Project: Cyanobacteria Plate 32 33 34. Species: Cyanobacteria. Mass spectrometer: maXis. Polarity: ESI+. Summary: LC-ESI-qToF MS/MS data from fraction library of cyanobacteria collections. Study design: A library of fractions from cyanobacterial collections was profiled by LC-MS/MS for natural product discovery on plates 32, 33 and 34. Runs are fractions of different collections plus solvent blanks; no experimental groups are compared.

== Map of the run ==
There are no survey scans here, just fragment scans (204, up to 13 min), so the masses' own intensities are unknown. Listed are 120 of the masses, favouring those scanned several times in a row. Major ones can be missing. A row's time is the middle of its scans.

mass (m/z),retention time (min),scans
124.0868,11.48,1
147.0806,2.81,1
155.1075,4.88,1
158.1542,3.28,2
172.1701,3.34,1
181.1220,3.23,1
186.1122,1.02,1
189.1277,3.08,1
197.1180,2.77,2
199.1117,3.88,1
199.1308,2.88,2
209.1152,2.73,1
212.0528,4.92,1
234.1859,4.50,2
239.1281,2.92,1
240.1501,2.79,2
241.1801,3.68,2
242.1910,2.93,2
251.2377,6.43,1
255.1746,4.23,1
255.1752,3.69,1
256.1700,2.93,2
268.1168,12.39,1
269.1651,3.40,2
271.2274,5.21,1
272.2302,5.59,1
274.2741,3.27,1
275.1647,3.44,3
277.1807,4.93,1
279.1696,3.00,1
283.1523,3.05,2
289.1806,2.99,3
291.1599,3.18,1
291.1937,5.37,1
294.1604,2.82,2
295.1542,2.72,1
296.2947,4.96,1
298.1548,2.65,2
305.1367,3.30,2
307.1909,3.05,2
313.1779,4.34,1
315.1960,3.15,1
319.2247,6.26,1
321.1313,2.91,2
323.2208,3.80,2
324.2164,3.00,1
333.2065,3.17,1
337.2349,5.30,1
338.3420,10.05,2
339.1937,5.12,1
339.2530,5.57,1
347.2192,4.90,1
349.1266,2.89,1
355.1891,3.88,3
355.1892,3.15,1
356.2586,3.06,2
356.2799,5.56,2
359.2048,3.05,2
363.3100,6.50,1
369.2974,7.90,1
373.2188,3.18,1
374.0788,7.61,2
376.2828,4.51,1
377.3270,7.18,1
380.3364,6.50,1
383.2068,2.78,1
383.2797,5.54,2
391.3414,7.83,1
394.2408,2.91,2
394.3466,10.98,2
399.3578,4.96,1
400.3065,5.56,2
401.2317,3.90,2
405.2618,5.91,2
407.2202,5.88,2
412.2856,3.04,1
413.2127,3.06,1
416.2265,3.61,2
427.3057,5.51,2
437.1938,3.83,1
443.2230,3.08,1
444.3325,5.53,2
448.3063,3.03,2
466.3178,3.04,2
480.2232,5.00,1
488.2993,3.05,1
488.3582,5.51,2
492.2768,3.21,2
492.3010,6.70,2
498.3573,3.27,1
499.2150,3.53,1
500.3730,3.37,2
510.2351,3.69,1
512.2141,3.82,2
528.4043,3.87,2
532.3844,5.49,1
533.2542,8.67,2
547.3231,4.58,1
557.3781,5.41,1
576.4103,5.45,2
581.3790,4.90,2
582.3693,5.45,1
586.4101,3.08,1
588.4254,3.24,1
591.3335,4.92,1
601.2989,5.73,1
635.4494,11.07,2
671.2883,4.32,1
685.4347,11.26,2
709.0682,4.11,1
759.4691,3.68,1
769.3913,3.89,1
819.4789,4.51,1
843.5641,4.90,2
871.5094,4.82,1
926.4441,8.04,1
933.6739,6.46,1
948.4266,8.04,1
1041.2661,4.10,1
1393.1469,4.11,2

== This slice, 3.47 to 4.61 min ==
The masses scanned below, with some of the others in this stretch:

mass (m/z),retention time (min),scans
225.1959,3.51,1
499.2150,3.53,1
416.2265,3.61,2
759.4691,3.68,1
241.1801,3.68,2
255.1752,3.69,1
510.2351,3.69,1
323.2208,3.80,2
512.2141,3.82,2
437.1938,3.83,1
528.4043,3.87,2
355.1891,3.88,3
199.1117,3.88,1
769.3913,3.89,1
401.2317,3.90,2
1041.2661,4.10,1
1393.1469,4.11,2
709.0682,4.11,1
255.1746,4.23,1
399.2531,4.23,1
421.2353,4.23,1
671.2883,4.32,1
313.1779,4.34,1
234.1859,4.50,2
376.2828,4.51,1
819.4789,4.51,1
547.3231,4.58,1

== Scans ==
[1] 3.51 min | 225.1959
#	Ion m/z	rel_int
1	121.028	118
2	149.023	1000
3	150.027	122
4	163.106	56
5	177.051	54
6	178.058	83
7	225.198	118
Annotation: Best ion formula, uncertain: C13H25N2O+. A better scan would help confirm this. Much of the strong signal is not assigned to this ion.

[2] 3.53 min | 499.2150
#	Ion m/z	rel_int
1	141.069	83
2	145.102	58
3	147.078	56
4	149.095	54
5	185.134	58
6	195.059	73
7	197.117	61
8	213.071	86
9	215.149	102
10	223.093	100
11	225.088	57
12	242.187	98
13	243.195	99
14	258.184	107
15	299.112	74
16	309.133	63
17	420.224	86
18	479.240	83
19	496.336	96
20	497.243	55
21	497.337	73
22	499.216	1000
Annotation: Ion formula C22H36NaO11+; adduct and structure open. A better scan would help confirm this.

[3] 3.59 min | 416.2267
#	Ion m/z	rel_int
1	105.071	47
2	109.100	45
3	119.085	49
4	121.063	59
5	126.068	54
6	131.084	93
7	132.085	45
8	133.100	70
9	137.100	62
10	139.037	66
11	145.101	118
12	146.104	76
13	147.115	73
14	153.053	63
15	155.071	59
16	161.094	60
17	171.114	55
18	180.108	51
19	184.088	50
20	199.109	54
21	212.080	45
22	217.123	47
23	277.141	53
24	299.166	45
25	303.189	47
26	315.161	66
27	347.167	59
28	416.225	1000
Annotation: Best ion formula, uncertain: C24H34NO3S+. A better scan would help confirm this.

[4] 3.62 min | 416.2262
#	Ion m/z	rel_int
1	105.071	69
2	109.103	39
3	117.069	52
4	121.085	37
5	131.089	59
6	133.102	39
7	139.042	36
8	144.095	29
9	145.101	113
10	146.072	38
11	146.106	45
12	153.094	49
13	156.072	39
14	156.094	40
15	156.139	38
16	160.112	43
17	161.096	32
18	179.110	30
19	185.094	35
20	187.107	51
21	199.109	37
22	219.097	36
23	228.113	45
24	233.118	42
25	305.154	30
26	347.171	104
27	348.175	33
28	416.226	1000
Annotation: Best ion formula, uncertain: C24H34NO3S+. A better scan would help confirm this.
Assigned peaks:
416.226 = C24H34NO3S+ (precursor)
347.171 = C23H25NS+•
305.154 = C21H21O2+
233.118 = C14H17O3+
179.110 = C8H19O2S+
161.096 = C11H13O+
160.112 = C11H14N+
156.139 = C9H18NO+
156.094 = C12H12+•
146.072 = C10H10O+•
145.101 = C11H13+
139.042 = C4H11O3S+
133.102 = C10H13+
131.089 = C7H15S+
121.085 = C5H13O3+
117.069 = C9H9+
105.071 = C8H9+

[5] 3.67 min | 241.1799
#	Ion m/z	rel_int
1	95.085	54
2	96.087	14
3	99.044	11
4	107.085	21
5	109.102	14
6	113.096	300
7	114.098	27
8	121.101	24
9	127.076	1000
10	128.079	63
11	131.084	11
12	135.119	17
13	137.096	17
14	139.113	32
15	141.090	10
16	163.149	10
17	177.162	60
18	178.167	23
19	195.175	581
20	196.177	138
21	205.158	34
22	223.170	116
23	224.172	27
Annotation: Best ion formula, uncertain: C14H25O3+.
Assigned peaks:
223.170 = C14H23O2+ (H2O lost)
195.175 = C13H23O+ (CH2O2 lost)
127.076 = C7H11O2+
113.096 = C7H13O+
95.085 = C7H11+

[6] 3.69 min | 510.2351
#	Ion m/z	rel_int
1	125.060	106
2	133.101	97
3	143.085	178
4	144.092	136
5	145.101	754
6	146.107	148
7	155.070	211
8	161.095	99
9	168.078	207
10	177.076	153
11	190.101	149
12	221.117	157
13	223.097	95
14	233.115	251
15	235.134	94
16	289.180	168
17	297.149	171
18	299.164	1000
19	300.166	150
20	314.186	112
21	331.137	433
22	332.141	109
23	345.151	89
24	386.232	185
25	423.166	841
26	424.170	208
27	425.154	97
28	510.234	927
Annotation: By mass alone: 145.101 C11H13+, 143.085 C11H11+, 133.101 C10H13+. Formula: undetermined. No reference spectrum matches.

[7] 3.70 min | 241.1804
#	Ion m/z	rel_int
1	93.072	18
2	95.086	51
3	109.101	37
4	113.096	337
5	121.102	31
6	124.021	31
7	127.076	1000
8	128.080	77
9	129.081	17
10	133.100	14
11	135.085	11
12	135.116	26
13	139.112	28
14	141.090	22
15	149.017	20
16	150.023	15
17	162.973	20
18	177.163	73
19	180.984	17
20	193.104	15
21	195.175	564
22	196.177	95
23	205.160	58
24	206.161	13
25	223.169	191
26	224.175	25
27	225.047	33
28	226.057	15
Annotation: Best ion formula, uncertain: C14H25O3+.
Assigned peaks:
223.169 = C14H23O2+ (H2O lost)
205.160 = C14H21O+ (2 H2O lost)
195.175 = C13H23O+ (CH2O2 lost)
177.163 = C13H21+ (CH2O2 + H2O lost)
127.076 = C7H11O2+
113.096 = C7H13O+
95.086 = C7H11+

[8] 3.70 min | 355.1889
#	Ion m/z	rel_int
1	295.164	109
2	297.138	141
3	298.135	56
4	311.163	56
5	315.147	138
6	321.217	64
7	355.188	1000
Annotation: Best ion formula, uncertain: C20H28NaO4+. A better scan would help confirm this.

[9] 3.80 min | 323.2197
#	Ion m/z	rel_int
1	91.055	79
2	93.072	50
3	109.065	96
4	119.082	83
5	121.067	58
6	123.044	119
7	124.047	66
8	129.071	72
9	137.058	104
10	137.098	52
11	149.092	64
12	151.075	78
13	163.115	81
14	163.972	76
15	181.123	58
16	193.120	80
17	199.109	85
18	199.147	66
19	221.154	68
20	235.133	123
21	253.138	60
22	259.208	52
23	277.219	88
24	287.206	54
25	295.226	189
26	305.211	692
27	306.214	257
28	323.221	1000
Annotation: C19H31O4+; most likely C19H30O4 as [M+H]+. No structure assigned. A better scan would help confirm this.
Assigned peaks:
323.221 = C19H31O4+ (precursor)
305.211 = C19H29O3+ (H2O lost)
295.226 = C18H31O3+ (CO lost)
235.133 = C14H19O3+ (C5H12O lost)
221.154 = C14H21O2+
181.123 = C11H17O2+
151.075 = C9H11O2+
123.044 = C7H7O2+
109.065 = C7H9O+

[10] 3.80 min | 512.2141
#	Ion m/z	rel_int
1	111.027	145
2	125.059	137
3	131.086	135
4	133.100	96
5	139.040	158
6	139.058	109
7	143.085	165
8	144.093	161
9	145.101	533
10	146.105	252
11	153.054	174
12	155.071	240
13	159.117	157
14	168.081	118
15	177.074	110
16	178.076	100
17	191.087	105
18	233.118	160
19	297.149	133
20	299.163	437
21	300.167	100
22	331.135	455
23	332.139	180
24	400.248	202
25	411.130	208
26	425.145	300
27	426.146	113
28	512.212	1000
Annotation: By mass alone: 159.117 C12H15+, 145.101 C11H13+, 143.085 C11H11+, 131.086 C10H11+. Formula: undetermined. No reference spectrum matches.

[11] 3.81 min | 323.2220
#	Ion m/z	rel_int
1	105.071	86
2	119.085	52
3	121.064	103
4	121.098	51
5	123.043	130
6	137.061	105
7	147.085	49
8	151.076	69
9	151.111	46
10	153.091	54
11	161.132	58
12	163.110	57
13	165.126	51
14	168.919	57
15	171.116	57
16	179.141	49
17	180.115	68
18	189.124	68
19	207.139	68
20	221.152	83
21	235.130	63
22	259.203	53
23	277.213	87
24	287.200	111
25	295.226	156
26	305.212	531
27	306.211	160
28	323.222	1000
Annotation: C19H31O4+; most likely C19H30O4 as [M+H]+. No structure assigned.
Assigned peaks:
323.222 = C19H31O4+ (precursor)
305.212 = C19H29O3+ (H2O lost)
295.226 = C18H31O3+ (CO lost)
287.200 = C19H27O2+ (2 H2O lost)
207.139 = C13H19O2+
180.115 = C11H16O2+•
171.116 = C13H15+
161.132 = C12H17+
153.091 = C9H13O2+
151.111 = C10H15O+
151.076 = C9H11O2+
137.061 = C8H9O2+
123.043 = C7H7O2+
121.064 = C8H9O+
119.085 = C9H11+
105.071 = C8H9+

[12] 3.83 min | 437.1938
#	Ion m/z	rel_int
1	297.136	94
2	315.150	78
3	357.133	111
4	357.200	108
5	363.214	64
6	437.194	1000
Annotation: Best ion formula, uncertain: C24H30NaO6+. A better scan would help confirm this.

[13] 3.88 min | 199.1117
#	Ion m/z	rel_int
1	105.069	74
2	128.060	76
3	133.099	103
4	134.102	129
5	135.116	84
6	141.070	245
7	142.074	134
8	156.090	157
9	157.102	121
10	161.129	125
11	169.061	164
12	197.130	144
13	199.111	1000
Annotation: Best ion formula, uncertain: C14H15O+.

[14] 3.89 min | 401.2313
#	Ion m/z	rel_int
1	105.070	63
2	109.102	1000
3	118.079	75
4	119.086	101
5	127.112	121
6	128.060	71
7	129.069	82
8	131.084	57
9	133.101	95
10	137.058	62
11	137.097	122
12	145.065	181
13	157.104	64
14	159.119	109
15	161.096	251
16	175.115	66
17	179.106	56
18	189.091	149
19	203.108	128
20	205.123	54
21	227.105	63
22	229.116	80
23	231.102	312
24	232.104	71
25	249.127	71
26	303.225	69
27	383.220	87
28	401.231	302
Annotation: Best ion formula, uncertain: C24H33O5+.
Assigned peaks:
401.231 = C24H33O5+ (precursor)
383.220 = C24H31O4+ (H2O lost)
231.102 = C14H15O3+
227.105 = C15H15O2+
205.123 = C13H17O2+
203.108 = C13H15O2+
189.091 = C12H13O2+
179.106 = C11H15O2+
161.096 = C11H13O+
145.065 = C10H9O+
133.101 = C10H13+
131.084 = C10H11+
129.069 = C10H9+
127.112 = C8H15O+
119.086 = C9H11+
109.102 = C8H13+
105.070 = C8H9+

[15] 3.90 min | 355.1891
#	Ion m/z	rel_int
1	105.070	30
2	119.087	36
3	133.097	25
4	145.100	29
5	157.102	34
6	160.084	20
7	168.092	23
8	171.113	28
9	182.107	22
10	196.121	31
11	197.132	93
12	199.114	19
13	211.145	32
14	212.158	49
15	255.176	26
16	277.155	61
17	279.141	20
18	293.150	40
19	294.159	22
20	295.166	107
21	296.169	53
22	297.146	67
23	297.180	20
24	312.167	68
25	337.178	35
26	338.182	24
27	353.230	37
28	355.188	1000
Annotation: C20H28NaO4+; most likely C20H28O4 as [M+Na]+. No structure assigned.
Assigned peaks:
355.188 = C20H28NaO4+ (precursor)
337.178 = C20H26NaO3+ (H2O lost)
297.146 = C17H22NaO3+ (C3H6O lost)
295.166 = C18H24NaO2+ (C2H4O2 lost)
294.159 = C18H23NaO2+•
293.150 = C18H22NaO2+ (C2H6O2 lost)
277.155 = C18H22NaO+ (C2H6O3 lost)
197.132 = C15H17+
168.092 = C13H12+•
157.102 = C12H13+
145.100 = C11H13+
105.070 = C8H9+

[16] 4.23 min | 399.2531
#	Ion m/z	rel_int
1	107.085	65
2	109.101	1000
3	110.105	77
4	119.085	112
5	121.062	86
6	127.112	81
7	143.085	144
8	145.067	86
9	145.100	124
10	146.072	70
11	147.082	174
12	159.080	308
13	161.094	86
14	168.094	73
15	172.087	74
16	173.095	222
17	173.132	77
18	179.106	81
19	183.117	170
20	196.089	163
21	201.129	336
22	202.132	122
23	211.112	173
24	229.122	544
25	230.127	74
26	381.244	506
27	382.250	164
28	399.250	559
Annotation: C25H35O4+; most likely C25H34O4 as [M+H]+. No structure assigned. Likely class: Prenol lipids.
Assigned peaks:
399.250 = C25H35O4+ (precursor)
381.244 = C25H33O3+ (H2O lost)
229.122 = C15H17O2+
211.112 = C15H15O+
201.129 = C14H17O+
196.089 = C14H12O+•
183.117 = C14H15+
179.106 = C11H15O2+
173.132 = C13H17+
173.095 = C12H13O+
159.080 = C11H11O+
143.085 = C11H11+
127.112 = C8H15O+
119.085 = C9H11+
109.101 = C8H13+
107.085 = C8H11+
Structure candidates for C25H34O4 [M+H]+, most likely first:
Apo-12a(2)-fucoxanthinal, CC(C=O)=CC=CC=C(C)C=CC=C(C)C(=O)CC12OC1(C)CC(O)CC2(C)C, p=0.23
CC(C=O)=CC=CC=C(C)C=CC=C(C)C(O)=CC(=O)C1(C)CC(O)CC1(C)C, p=0.18
not listed, p=0.59

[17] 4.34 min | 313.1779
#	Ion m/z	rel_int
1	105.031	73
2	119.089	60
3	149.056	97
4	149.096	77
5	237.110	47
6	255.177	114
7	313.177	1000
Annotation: Best ion formula, uncertain: C18H26NaO3+. A better scan would help confirm this.

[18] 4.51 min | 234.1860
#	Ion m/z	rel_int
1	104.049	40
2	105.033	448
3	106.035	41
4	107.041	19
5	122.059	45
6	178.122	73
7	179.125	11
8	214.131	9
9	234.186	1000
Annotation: Tentatively N,N-dibutylbenzamide, CCCCN(CCCC)C(=O)c1ccccc1 (C15H23NO, [M+H]+).
Assigned peaks:
234.186 = C15H24NO+ (precursor)
178.122 = C11H16NO+ (C4H8 lost)
122.059 = C7H8NO+
105.033 = C7H5O+
104.049 = C7H6N+
Structure candidates for C15H23NO [M+H]+, most likely first:
N,N-dibutylbenzamide, CCCCN(CCCC)C(=O)c1ccccc1, p=0.51
not listed, p=0.49

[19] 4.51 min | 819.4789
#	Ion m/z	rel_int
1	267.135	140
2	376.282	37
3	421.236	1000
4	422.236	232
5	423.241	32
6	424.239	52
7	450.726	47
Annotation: Best ion formula, uncertain: C50H68NaO8+. Another ion of the same compound would help confirm this.
Assigned peaks:
267.135 = C16H20NaO2+

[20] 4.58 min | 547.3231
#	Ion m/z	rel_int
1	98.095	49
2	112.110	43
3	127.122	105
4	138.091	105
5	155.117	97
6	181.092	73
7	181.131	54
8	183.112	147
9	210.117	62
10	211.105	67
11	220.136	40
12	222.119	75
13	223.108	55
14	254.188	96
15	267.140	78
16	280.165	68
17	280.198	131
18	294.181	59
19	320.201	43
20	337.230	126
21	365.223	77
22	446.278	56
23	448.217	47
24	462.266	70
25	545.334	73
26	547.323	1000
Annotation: [M+H]+ of C27H42N6O6, probably Westiellamide, CC(C)C1NC(=O)C2N=C(OC2C)C(C(C)C)NC(=O)C2N=C(OC2C)C(C(C)C)NC(=O)C2N=C1OC2C.
Assigned peaks:
547.323 = C27H43N6O6+ (precursor)
448.217 = C21H30N5O6+ (C6H13N lost)
365.223 = C23H29N2O2+
320.201 = C22H26NO+
294.181 = C15H24N3O3+
280.198 = C10H26N5O4+
280.165 = C14H22N3O3+
223.108 = C11H15N2O3+
222.119 = C6H16N5O4+
183.112 = C9H15N2O2+
181.131 = C8H15N5+•
181.092 = C4H13N4O4+
155.117 = C8H15N2O+
138.091 = C8H12NO+
127.122 = C7H15N2+
Structure candidates for C27H42N6O6 [M+H]+, most likely first:
Westiellamide, CC(C)C1NC(=O)C2N=C(OC2C)C(C(C)C)NC(=O)C2N=C(OC2C)C(C(C)C)NC(=O)C2N=C1OC2C, p=0.71
not listed, p=0.29

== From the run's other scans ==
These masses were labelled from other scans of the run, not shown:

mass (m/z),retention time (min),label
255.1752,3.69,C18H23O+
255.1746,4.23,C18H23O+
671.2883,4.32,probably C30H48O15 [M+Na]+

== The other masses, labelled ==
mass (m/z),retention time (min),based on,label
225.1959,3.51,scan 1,tentatively C13H25N2O+ (the spectrum may be mixed)
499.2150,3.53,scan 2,probably C22H36NaO11+
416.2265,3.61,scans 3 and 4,tentatively C24H34NO3S+
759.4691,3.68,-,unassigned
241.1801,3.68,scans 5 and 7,tentatively C14H25O3+
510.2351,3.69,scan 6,unassigned
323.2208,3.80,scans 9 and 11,probably C19H30O4 [M+H]+
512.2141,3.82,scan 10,unassigned
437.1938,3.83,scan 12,tentatively C24H30NaO6+
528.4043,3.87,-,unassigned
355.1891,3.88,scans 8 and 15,probably C20H28O4 [M+Na]+
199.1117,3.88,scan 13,tentatively C14H15O+
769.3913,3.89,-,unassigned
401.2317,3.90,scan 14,tentatively C24H33O5+
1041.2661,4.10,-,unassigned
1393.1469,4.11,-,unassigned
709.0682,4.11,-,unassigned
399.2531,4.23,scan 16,probably C25H34O4 [M+H]+
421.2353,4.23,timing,probably [M+Na]+ of the molecule that gives 399.2531 (C25H34O4)
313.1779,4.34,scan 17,tentatively C18H26NaO3+
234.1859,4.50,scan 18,"tentatively N,N-dibutylbenzamide, C15H23NO [M+H]+, usually a lab contaminant"
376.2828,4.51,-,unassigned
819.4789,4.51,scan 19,tentatively C50H68NaO8+
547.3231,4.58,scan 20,"likely Westiellamide, C27H42N6O6 [M+H]+"

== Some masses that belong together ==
- At 4.23 min, 2 masses probably come from one molecule, C25H34O4: 399.2531 [M+H]+ and 421.2353 [M+Na]+.